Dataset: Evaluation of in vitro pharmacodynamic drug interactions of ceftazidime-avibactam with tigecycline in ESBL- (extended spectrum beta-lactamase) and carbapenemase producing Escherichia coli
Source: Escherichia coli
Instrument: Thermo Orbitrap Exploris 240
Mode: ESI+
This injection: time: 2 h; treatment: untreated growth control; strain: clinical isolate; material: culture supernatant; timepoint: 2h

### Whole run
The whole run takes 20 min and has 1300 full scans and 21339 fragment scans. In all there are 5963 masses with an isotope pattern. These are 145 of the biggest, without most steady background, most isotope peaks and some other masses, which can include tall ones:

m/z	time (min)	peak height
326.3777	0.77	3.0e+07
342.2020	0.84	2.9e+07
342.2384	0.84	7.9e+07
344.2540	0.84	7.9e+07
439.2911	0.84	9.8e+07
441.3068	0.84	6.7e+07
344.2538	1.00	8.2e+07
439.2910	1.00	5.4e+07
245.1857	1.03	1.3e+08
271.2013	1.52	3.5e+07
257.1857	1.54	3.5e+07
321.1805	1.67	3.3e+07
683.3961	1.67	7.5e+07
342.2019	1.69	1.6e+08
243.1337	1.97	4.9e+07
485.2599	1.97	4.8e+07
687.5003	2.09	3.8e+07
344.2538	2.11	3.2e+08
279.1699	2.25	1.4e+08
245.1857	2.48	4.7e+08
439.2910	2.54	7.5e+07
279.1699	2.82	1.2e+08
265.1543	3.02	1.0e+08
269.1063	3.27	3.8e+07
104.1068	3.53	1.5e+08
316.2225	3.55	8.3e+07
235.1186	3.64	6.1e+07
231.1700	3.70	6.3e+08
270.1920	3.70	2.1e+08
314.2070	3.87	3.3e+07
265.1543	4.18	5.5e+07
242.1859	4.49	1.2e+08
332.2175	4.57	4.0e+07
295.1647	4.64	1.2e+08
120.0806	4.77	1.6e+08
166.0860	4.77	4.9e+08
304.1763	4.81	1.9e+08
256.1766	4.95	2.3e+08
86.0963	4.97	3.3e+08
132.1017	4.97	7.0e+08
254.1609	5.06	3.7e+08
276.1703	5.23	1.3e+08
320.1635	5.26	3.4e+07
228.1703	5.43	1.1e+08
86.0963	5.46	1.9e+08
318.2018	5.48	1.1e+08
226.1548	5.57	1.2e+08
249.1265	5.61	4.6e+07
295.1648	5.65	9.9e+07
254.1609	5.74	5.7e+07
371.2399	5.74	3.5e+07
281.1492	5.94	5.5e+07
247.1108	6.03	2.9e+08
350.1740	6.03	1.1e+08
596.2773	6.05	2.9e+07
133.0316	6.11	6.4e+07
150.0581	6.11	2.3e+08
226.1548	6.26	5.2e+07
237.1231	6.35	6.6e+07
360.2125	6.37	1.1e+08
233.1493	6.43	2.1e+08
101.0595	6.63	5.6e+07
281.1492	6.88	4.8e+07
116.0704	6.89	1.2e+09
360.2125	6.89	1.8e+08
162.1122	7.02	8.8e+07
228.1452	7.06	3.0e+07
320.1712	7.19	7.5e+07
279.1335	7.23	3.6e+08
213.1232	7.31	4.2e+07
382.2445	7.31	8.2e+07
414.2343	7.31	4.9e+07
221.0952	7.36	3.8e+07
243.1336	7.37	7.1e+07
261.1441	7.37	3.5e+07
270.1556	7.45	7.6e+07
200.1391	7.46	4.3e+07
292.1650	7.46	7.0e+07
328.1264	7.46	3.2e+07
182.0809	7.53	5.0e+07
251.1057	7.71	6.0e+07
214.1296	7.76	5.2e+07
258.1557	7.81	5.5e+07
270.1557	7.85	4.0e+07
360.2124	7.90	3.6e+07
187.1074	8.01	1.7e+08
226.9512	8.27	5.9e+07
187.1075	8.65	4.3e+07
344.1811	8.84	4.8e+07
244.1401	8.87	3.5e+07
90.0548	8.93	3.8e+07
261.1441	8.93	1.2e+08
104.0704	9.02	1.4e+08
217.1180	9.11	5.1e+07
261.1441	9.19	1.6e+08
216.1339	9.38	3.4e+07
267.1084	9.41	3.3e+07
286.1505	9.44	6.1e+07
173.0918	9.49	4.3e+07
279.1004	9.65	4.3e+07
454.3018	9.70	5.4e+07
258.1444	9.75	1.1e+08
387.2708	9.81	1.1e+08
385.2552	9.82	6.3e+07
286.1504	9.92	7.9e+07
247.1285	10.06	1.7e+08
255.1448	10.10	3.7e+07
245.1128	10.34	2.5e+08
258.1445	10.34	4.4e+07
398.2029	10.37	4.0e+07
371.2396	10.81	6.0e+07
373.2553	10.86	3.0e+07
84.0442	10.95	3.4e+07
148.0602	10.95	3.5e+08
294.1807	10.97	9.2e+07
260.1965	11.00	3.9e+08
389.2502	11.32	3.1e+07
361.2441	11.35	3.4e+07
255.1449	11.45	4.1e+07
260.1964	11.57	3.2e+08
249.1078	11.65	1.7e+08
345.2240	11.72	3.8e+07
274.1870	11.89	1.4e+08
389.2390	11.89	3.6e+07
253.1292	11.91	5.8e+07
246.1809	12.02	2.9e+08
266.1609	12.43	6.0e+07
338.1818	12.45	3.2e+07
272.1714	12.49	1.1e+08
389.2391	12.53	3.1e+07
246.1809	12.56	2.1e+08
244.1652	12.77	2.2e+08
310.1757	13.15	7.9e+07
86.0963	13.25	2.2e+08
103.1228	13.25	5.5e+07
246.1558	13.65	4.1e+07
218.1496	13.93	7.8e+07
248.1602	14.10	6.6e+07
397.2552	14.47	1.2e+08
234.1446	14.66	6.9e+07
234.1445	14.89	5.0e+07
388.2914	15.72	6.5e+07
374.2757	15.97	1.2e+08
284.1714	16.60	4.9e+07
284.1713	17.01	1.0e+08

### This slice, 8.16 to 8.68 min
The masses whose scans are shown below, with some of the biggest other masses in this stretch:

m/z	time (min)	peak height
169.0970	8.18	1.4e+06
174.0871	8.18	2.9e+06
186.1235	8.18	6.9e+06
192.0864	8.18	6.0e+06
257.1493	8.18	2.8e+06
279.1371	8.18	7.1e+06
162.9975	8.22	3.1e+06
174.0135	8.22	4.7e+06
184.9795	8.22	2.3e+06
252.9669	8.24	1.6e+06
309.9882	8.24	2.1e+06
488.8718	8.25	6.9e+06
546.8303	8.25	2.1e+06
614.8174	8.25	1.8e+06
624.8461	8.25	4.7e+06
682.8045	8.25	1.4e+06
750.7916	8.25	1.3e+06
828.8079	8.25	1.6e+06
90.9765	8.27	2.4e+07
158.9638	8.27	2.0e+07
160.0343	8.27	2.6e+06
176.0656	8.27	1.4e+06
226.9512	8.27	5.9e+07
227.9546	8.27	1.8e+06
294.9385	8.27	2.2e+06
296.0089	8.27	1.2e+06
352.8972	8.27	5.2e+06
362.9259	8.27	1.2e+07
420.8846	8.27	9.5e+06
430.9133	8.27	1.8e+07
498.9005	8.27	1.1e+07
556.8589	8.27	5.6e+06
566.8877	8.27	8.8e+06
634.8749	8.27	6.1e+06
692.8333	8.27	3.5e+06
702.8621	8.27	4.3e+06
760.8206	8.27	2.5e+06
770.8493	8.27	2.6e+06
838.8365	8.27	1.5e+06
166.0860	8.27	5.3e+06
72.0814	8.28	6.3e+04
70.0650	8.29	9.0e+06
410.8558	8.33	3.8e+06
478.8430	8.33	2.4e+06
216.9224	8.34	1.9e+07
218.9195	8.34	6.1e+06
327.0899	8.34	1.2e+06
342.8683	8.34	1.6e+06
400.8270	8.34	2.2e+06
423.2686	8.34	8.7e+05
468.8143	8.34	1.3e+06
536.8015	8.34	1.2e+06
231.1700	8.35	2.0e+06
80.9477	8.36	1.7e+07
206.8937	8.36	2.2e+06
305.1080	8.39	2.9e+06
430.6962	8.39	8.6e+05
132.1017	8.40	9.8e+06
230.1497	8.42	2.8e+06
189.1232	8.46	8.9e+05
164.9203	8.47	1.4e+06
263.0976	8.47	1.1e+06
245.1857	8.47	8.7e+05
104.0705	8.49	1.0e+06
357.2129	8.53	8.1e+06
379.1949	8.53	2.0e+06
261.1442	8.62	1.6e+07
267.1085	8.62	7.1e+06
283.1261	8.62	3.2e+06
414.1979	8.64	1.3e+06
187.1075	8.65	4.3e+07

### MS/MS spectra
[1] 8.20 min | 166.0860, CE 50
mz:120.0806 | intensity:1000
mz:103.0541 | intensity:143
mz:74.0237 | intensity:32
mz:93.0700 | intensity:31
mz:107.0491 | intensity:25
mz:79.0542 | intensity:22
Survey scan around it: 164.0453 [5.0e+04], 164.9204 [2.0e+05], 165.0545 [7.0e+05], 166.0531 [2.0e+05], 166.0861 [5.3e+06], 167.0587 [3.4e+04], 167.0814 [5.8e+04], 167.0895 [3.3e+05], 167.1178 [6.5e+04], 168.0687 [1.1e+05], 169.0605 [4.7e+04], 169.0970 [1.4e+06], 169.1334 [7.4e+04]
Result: Putatively Phenylalanine (C9H11NO2, [M+H]+): NC(Cc1ccccc1)C(=O)O. Compound class: Carboxylic acids and derivatives.
Fragment ions:
79.0542 = C6H7+ loss of C3H5NO2
93.0700 = C7H9+ loss of C2H3NO2
103.0541 = C8H7+ loss of CH5NO2
107.0491 = C7H7O+ loss of C2H5NO
120.0806 = C8H10N+ loss of CH2O2

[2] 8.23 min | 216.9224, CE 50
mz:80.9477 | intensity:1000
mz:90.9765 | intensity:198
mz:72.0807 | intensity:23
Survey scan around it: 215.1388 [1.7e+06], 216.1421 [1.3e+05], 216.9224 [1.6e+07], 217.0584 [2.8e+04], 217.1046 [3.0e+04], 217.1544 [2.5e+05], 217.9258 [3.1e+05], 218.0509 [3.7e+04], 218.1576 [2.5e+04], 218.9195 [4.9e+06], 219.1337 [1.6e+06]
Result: Likely salt cluster ion: C2O2ClF3Na3+. Estimated probability 0.97.

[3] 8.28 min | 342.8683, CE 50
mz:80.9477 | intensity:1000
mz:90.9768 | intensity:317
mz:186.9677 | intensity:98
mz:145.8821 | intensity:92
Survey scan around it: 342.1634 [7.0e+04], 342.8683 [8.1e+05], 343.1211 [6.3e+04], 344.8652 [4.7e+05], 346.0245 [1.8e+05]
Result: Reads as inorganic or metal-containing ion. Estimated probability 0.65.

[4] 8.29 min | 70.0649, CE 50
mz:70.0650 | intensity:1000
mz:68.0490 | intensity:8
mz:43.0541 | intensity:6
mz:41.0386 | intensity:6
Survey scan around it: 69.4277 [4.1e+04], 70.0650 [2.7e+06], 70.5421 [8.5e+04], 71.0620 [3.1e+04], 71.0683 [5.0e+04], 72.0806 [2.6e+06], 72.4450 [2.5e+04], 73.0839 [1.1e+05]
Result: Composition C4H8N+; not identified further. Estimated probability 0.99.
Fragment ions:
41.0386 = C3H5+ loss of CH3N
43.0541 = C3H7+ loss of HCN
70.0650 = C4H8N+ precursor

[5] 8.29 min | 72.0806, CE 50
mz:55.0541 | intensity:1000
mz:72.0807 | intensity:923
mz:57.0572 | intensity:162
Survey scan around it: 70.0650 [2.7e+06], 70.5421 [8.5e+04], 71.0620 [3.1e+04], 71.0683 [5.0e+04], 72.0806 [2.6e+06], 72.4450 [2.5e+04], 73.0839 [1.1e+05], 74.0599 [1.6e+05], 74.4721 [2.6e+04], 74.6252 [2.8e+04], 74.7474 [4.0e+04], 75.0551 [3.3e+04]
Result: Composition C4H10N+; not identified further. May be an in-source fragment. Estimated probability 1.00.
Fragment ions:
55.0541 = C4H7+ loss of NH3
72.0807 = C4H10N+ precursor

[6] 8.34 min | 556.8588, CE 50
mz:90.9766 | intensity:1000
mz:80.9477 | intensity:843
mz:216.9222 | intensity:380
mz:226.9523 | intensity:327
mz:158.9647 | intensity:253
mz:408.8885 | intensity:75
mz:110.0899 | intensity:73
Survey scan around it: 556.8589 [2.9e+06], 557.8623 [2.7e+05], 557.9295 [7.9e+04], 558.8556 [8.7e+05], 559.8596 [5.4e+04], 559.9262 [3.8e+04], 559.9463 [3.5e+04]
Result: Reads as inorganic or metal-containing ion. Estimated probability 0.80.

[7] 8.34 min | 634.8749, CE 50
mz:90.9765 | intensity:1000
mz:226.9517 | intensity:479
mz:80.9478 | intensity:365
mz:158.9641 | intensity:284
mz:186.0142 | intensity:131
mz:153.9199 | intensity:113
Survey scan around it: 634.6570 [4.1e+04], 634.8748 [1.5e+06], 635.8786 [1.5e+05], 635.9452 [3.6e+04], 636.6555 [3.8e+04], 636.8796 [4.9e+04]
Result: Reads as salt cluster ion. Estimated probability 0.80.

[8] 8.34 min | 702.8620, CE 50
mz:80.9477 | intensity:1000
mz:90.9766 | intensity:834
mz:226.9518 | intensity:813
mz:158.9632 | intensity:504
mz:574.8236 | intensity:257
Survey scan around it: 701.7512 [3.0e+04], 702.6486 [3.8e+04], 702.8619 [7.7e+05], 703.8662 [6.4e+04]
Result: Reads as salt cluster ion. Estimated probability 0.59.

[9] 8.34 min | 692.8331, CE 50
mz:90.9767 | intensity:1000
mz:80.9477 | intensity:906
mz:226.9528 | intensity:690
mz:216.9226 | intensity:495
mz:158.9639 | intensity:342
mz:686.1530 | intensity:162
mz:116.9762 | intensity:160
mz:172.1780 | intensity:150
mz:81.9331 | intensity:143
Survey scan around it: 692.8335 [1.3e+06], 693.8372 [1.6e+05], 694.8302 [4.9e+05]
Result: Reads as inorganic or metal-containing ion. Estimated probability 0.80.

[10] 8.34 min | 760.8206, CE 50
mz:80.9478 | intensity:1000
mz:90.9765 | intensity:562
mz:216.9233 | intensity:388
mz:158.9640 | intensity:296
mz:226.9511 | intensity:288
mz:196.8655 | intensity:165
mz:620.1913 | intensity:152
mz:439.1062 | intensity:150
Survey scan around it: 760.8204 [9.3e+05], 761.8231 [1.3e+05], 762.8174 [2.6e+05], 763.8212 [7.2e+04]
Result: Likely salt cluster ion: C10H10O20ClNa12+. Estimated probability 0.89.

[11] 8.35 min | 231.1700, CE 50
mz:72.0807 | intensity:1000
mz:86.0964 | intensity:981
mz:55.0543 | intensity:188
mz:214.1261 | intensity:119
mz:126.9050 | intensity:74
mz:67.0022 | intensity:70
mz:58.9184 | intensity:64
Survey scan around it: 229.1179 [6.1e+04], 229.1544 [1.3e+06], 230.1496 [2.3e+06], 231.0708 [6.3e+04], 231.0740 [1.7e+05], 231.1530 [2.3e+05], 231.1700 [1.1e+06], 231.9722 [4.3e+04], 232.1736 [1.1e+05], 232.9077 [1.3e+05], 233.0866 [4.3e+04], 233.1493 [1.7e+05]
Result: Tentatively ValylIsoleucine, CCC(C)C(NC(=O)C(N)C(C)C)C(=O)O or a related isomer (C11H22N2O3, [M+H]+). Estimated probability 0.54. Likely class: Carboxylic acids and derivatives.
Fragment ions:
55.0543 = C4H7+
72.0807 = C4H10N+
86.0964 = C5H12N+

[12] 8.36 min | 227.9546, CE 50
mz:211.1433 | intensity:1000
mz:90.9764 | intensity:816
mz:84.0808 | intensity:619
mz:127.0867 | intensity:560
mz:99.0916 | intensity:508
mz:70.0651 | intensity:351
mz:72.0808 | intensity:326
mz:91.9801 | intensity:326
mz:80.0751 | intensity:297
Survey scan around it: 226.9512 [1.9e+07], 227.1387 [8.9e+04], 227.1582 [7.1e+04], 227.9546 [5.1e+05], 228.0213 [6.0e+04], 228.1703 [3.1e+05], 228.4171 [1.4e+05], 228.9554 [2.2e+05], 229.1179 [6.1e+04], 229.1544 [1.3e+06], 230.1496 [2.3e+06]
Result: Reads as inorganic or metal-containing ion. A better scan would help confirm this. Estimated probability 0.78. The spectrum may be mixed.

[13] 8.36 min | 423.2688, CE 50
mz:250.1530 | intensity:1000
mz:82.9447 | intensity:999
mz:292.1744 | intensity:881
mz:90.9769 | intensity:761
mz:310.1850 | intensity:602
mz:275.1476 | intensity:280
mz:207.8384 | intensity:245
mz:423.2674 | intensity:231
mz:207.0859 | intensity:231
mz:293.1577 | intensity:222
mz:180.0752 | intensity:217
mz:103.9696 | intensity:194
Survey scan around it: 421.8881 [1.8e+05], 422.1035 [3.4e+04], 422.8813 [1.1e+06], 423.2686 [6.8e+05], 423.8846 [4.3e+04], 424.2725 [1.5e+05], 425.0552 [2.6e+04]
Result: Likely formula C18H36N6O4 ([M+Na]+, ion C18H36N6NaO4+). Estimated probability 0.93. Likely class: Polypeptides.
Fragment ions:
207.0859 = C7H12N4NaO2+
250.1530 = C11H21N3NaO2+
275.1476 = C12H20N4NaO2+
292.1744 = C12H23N5NaO2+
293.1577 = C12H22N4NaO3+
310.1850 = C12H25N5NaO3+
423.2674 = C18H36N6NaO4+ precursor

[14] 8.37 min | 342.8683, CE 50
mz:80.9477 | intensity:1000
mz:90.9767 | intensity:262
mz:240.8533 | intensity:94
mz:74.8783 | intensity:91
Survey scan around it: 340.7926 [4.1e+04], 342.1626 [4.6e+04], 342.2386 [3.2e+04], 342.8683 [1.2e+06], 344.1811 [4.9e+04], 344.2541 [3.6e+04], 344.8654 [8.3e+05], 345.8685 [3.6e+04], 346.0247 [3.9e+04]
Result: Reads as inorganic or metal-containing ion. Estimated probability 0.65.

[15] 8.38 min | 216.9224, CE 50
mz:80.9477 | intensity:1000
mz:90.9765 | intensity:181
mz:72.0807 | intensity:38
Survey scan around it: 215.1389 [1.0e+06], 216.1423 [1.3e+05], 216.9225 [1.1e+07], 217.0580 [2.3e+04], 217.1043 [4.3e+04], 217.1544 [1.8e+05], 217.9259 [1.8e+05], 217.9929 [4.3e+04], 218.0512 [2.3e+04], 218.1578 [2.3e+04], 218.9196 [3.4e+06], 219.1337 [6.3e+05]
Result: Likely salt cluster ion: C2O2ClF3Na3+. Estimated probability 0.97.

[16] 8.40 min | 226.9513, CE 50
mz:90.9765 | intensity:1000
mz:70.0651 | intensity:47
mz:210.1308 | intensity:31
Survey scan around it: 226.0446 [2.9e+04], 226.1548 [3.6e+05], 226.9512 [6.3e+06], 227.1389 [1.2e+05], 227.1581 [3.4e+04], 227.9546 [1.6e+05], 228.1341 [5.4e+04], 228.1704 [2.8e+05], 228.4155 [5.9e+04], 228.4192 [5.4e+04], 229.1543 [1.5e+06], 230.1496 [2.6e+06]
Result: Reads as salt cluster ion. Estimated probability 0.65.

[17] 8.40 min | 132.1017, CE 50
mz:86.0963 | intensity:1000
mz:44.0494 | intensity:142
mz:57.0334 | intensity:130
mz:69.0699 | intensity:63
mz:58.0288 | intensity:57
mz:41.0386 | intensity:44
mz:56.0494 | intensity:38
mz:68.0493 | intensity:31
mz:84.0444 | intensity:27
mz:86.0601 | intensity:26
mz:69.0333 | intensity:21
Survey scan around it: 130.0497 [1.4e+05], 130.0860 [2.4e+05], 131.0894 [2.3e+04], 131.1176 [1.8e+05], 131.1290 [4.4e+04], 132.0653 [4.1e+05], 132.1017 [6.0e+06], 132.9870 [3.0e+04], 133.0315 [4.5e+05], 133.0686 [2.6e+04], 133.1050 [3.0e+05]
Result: Likely Leucine, CC(C)CC(N)C(=O)O or a close isomer (C6H13NO2, [M+H]+). Estimated probability 0.84. Likely class: Carboxylic acids and derivatives.
Fragment ions:
41.0386 = C3H5+ loss of C3H9NO2
44.0494 = C2H6N+ loss of C4H8O2
57.0334 = C3H5O+ loss of C3H9NO
58.0288 = C2H4NO+ loss of C4H10O
69.0699 = C5H9+ loss of CH5NO2
86.0963 = C5H12N+ loss of CH2O2

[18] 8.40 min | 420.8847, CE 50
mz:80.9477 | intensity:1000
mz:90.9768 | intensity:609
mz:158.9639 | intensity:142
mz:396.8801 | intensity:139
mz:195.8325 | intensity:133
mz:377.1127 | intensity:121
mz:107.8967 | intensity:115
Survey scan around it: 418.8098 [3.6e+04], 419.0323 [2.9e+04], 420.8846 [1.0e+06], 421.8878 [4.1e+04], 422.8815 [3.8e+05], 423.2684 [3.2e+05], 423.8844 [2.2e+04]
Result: Reads as inorganic or metal-containing ion. Estimated probability 0.80.

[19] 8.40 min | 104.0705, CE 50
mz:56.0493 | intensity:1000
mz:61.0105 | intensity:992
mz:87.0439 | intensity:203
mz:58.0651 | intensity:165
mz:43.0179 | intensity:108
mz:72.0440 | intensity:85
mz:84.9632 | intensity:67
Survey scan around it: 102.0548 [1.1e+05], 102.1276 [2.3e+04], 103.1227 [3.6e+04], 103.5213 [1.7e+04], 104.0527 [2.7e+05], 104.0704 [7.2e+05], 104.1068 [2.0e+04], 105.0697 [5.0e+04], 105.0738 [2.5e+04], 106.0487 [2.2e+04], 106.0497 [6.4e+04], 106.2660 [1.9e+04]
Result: Likely formula C4H9NO2 ([M+H]+, ion C4H10NO2+). Estimated probability 0.85.
Ranked candidates for C4H9NO2 [M+H]+:
(3-aminooxetan-3-yl)methanol, NC1(CO)COC1, p=11%
not listed, p=89%
Fragment ions:
43.0179 = C2H3O+ loss of C2H7NO
56.0493 = C3H6N+ loss of CH4O2
58.0651 = C3H8N+ loss of CH2O2
72.0440 = C3H6NO+ loss of CH4O
87.0439 = C4H7O2+ loss of NH3

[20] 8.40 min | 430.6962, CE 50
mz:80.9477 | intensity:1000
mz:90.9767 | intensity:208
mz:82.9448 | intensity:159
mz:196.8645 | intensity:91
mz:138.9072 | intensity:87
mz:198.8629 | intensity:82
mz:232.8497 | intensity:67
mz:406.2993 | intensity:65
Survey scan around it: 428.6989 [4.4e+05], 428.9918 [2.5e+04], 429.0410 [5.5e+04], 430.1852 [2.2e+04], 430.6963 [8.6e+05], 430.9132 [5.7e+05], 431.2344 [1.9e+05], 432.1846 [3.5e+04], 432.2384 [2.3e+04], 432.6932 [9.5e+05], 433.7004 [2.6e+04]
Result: Reads as inorganic or metal-containing ion. Estimated probability 0.80.

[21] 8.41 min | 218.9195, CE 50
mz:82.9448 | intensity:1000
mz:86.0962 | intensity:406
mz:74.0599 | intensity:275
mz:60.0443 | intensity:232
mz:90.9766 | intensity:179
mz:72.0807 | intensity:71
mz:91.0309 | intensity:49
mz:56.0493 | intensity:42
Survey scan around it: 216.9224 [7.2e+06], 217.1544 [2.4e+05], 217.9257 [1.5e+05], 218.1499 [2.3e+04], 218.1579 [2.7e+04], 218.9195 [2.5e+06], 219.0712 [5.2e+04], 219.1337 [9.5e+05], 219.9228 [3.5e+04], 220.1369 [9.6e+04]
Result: No formula scored well. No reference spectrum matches.

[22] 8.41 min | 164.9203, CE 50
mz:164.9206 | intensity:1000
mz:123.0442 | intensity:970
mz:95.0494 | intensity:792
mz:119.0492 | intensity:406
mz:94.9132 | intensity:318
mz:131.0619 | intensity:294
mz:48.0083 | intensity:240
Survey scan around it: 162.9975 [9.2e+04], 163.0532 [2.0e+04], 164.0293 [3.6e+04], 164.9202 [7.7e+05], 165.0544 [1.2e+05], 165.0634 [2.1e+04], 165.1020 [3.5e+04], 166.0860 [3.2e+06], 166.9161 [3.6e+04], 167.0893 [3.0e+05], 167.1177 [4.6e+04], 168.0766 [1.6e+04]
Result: No formula scored well. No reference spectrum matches.

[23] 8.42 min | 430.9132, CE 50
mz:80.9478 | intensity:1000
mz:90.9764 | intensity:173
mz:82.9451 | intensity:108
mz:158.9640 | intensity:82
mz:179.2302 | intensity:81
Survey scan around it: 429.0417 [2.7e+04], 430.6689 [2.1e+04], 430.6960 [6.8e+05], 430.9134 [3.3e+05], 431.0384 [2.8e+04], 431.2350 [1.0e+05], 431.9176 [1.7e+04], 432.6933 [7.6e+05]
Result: Reads as salt cluster ion. Estimated probability 0.80. The spectrum may be mixed.

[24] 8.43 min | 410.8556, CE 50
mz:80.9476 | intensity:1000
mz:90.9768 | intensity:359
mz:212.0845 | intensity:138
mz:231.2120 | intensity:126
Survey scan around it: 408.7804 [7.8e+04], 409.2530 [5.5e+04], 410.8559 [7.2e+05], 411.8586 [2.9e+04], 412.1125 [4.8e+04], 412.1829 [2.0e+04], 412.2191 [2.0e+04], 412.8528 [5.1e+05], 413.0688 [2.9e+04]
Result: Likely salt cluster ion: C4H4O8Cl2Na7+. Estimated probability 0.89.

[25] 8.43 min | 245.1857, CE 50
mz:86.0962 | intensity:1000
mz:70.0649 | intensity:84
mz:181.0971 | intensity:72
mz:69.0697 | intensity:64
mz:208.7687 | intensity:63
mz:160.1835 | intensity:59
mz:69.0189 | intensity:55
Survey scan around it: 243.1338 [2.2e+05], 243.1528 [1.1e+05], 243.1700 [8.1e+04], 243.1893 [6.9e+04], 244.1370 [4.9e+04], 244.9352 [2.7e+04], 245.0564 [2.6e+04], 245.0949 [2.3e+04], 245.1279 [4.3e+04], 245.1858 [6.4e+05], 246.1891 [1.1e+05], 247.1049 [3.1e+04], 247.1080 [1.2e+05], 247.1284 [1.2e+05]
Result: Tentatively H-Leu-Ile-OH, CCC(C)C(NC(=O)C(N)CC(C)C)C(=O)O or a related isomer (C12H24N2O3, [M+H]+). Estimated probability 0.57. Likely class: Carboxylic acids and derivatives.
Fragment ions:
69.0697 = C5H9+
70.0649 = C4H8N+
86.0962 = C5H12N+

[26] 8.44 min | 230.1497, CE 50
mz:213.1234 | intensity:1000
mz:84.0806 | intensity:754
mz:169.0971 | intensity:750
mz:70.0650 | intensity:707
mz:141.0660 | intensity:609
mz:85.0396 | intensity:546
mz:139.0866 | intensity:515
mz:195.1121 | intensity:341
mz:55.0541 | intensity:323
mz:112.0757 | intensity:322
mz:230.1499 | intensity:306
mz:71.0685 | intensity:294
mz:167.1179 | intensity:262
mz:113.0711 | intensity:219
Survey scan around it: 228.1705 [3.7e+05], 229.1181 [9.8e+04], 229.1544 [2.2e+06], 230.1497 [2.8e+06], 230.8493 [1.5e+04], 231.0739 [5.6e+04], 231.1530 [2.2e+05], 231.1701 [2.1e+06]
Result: Likely formula C10H19N3O3 ([M+H]+, ion C10H20N3O3+). Estimated probability 0.83.
Ranked candidates for C10H19N3O3 [M+H]+:
CC(O)C1NC(=O)C(CCCCN)NC1=O (in silico), p=13%
not listed, p=87%
Fragment ions:
55.0541 = C4H7+
70.0650 = C4H8N+
84.0806 = C5H10N+
85.0396 = C3H5N2O+
112.0757 = C6H10NO+
113.0711 = C5H9N2O+
139.0866 = C7H11N2O+ loss of C3H9NO2
141.0660 = C6H9N2O2+ loss of C4H11NO
167.1179 = C9H15N2O+ loss of CH5NO2
169.0971 = C8H13N2O2+ loss of C2H7NO
195.1121 = C10H15N2O2+ loss of H2O + NH3
213.1234 = C10H17N2O3+ loss of NH3
230.1499 = C10H20N3O3+ precursor

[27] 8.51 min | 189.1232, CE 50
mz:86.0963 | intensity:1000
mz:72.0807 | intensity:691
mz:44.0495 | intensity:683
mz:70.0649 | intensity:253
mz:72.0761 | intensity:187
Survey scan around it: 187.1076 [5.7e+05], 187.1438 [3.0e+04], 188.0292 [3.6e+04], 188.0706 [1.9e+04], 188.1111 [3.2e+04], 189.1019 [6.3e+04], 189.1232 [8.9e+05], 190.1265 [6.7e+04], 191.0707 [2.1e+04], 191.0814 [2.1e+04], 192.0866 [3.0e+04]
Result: Likely formula C8H16N2O3 ([M+H]+, ion C8H17N2O3+). Estimated probability 0.95. Likely class: Carboxylic acids and derivatives.
Fragment ions:
44.0495 = C2H6N+
70.0649 = C4H8N+
72.0807 = C4H10N+
86.0963 = C5H12N+

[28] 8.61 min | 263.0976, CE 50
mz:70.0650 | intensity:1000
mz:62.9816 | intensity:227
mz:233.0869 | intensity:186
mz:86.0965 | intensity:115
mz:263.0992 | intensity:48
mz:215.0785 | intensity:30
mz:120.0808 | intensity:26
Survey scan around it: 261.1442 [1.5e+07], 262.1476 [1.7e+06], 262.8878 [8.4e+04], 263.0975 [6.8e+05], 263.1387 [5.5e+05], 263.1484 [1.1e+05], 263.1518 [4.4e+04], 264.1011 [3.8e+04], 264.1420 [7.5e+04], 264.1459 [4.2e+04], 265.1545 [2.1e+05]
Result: Small ions: 70.0650 C4H8N+. No formula scored well. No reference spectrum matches. The spectrum may be mixed.

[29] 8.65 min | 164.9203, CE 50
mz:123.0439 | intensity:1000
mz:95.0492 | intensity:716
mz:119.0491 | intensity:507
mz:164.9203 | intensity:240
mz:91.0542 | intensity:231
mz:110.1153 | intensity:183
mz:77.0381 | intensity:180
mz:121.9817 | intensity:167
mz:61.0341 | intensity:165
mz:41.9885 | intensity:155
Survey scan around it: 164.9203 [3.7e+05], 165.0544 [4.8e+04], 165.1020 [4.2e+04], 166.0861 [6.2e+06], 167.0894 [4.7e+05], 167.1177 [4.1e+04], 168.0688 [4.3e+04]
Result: No formula scored well. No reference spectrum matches.

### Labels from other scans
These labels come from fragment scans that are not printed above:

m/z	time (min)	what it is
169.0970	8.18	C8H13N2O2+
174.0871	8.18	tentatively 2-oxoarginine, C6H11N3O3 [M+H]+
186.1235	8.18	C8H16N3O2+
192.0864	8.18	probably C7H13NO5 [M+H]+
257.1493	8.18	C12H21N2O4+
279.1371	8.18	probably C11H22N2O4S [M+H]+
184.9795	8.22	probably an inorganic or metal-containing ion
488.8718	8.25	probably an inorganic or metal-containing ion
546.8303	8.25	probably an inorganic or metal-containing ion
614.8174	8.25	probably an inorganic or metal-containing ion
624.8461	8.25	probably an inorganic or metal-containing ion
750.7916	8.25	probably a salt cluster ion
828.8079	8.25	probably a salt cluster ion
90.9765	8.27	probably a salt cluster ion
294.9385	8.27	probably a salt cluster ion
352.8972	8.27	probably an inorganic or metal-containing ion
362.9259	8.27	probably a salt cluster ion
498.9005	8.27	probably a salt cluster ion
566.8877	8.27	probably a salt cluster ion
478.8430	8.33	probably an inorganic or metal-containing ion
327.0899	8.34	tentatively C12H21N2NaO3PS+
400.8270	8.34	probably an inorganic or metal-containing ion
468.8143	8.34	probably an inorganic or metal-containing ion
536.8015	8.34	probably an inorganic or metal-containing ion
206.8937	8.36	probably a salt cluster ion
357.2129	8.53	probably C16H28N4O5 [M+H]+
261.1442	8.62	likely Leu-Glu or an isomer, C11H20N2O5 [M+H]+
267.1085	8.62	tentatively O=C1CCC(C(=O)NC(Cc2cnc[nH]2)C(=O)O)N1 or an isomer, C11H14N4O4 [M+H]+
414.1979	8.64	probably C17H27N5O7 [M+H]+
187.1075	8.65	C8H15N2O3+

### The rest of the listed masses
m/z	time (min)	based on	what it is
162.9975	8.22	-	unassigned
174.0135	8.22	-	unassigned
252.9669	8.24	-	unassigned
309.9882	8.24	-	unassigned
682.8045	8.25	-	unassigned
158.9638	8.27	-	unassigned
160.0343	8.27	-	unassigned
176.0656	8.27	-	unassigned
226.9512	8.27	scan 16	probably a salt cluster ion
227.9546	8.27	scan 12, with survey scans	probably an isotope peak of 226.9512
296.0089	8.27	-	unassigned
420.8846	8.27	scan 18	probably an inorganic or metal-containing ion
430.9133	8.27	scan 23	probably a salt cluster ion
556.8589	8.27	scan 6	probably an inorganic or metal-containing ion
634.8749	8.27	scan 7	probably a salt cluster ion
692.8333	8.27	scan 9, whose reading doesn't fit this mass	unassigned
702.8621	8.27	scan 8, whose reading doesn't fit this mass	unassigned
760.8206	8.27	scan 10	probably a salt cluster ion
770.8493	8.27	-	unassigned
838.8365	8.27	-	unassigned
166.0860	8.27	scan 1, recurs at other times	putatively Phenylalanine, C9H11NO2 [M+H]+ (perhaps background, or a peak's tail)
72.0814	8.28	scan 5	C4H10N+
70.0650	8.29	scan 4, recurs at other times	C4H8N+ (perhaps background, or a peak's tail)
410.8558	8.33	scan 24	probably a salt cluster ion
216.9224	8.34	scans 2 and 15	probably a salt cluster ion
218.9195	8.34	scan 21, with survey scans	probably an isotope peak of 216.9224
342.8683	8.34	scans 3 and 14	probably an inorganic or metal-containing ion
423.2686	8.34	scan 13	probably C18H36N6O4 [M+Na]+
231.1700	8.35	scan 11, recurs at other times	tentatively ValylIsoleucine or an isomer, C11H22N2O3 [M+H]+ (perhaps background, or a peak's tail)
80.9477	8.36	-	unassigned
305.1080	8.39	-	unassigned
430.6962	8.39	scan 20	probably an inorganic or metal-containing ion
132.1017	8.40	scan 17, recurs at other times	likely Leucine or an isomer, C6H13NO2 [M+H]+ (perhaps background, or a peak's tail)
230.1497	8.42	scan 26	probably C10H19N3O3 [M+H]+
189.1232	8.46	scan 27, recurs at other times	probably C8H16N2O3 [M+H]+ (perhaps background, or a peak's tail)
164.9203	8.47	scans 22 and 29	unassigned
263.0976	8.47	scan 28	unassigned
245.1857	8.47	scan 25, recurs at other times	tentatively H-Leu-Ile-OH or an isomer, C12H24N2O3 [M+H]+ (perhaps background, or a peak's tail)
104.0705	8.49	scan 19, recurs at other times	probably C4H9NO2 [M+H]+ (perhaps background, or a peak's tail)
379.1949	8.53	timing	probably [M+Na]+ of the molecule that gives 357.2129 (C16H28N4O5)
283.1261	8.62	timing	probably [M+Na]+ of the molecule that gives 261.1442 (likely Leu-Glu or an isomer)

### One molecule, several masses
- At 8.53 min, 2 masses probably come from one molecule, C16H28N4O5: 357.2129 [M+H]+ and 379.1949 [M+Na]+.
- At 8.62 min, 2 masses probably come from one molecule, likely Leu-Glu or an isomer (C11H20N2O5): 261.1442 [M+H]+ and 283.1261 [M+Na]+.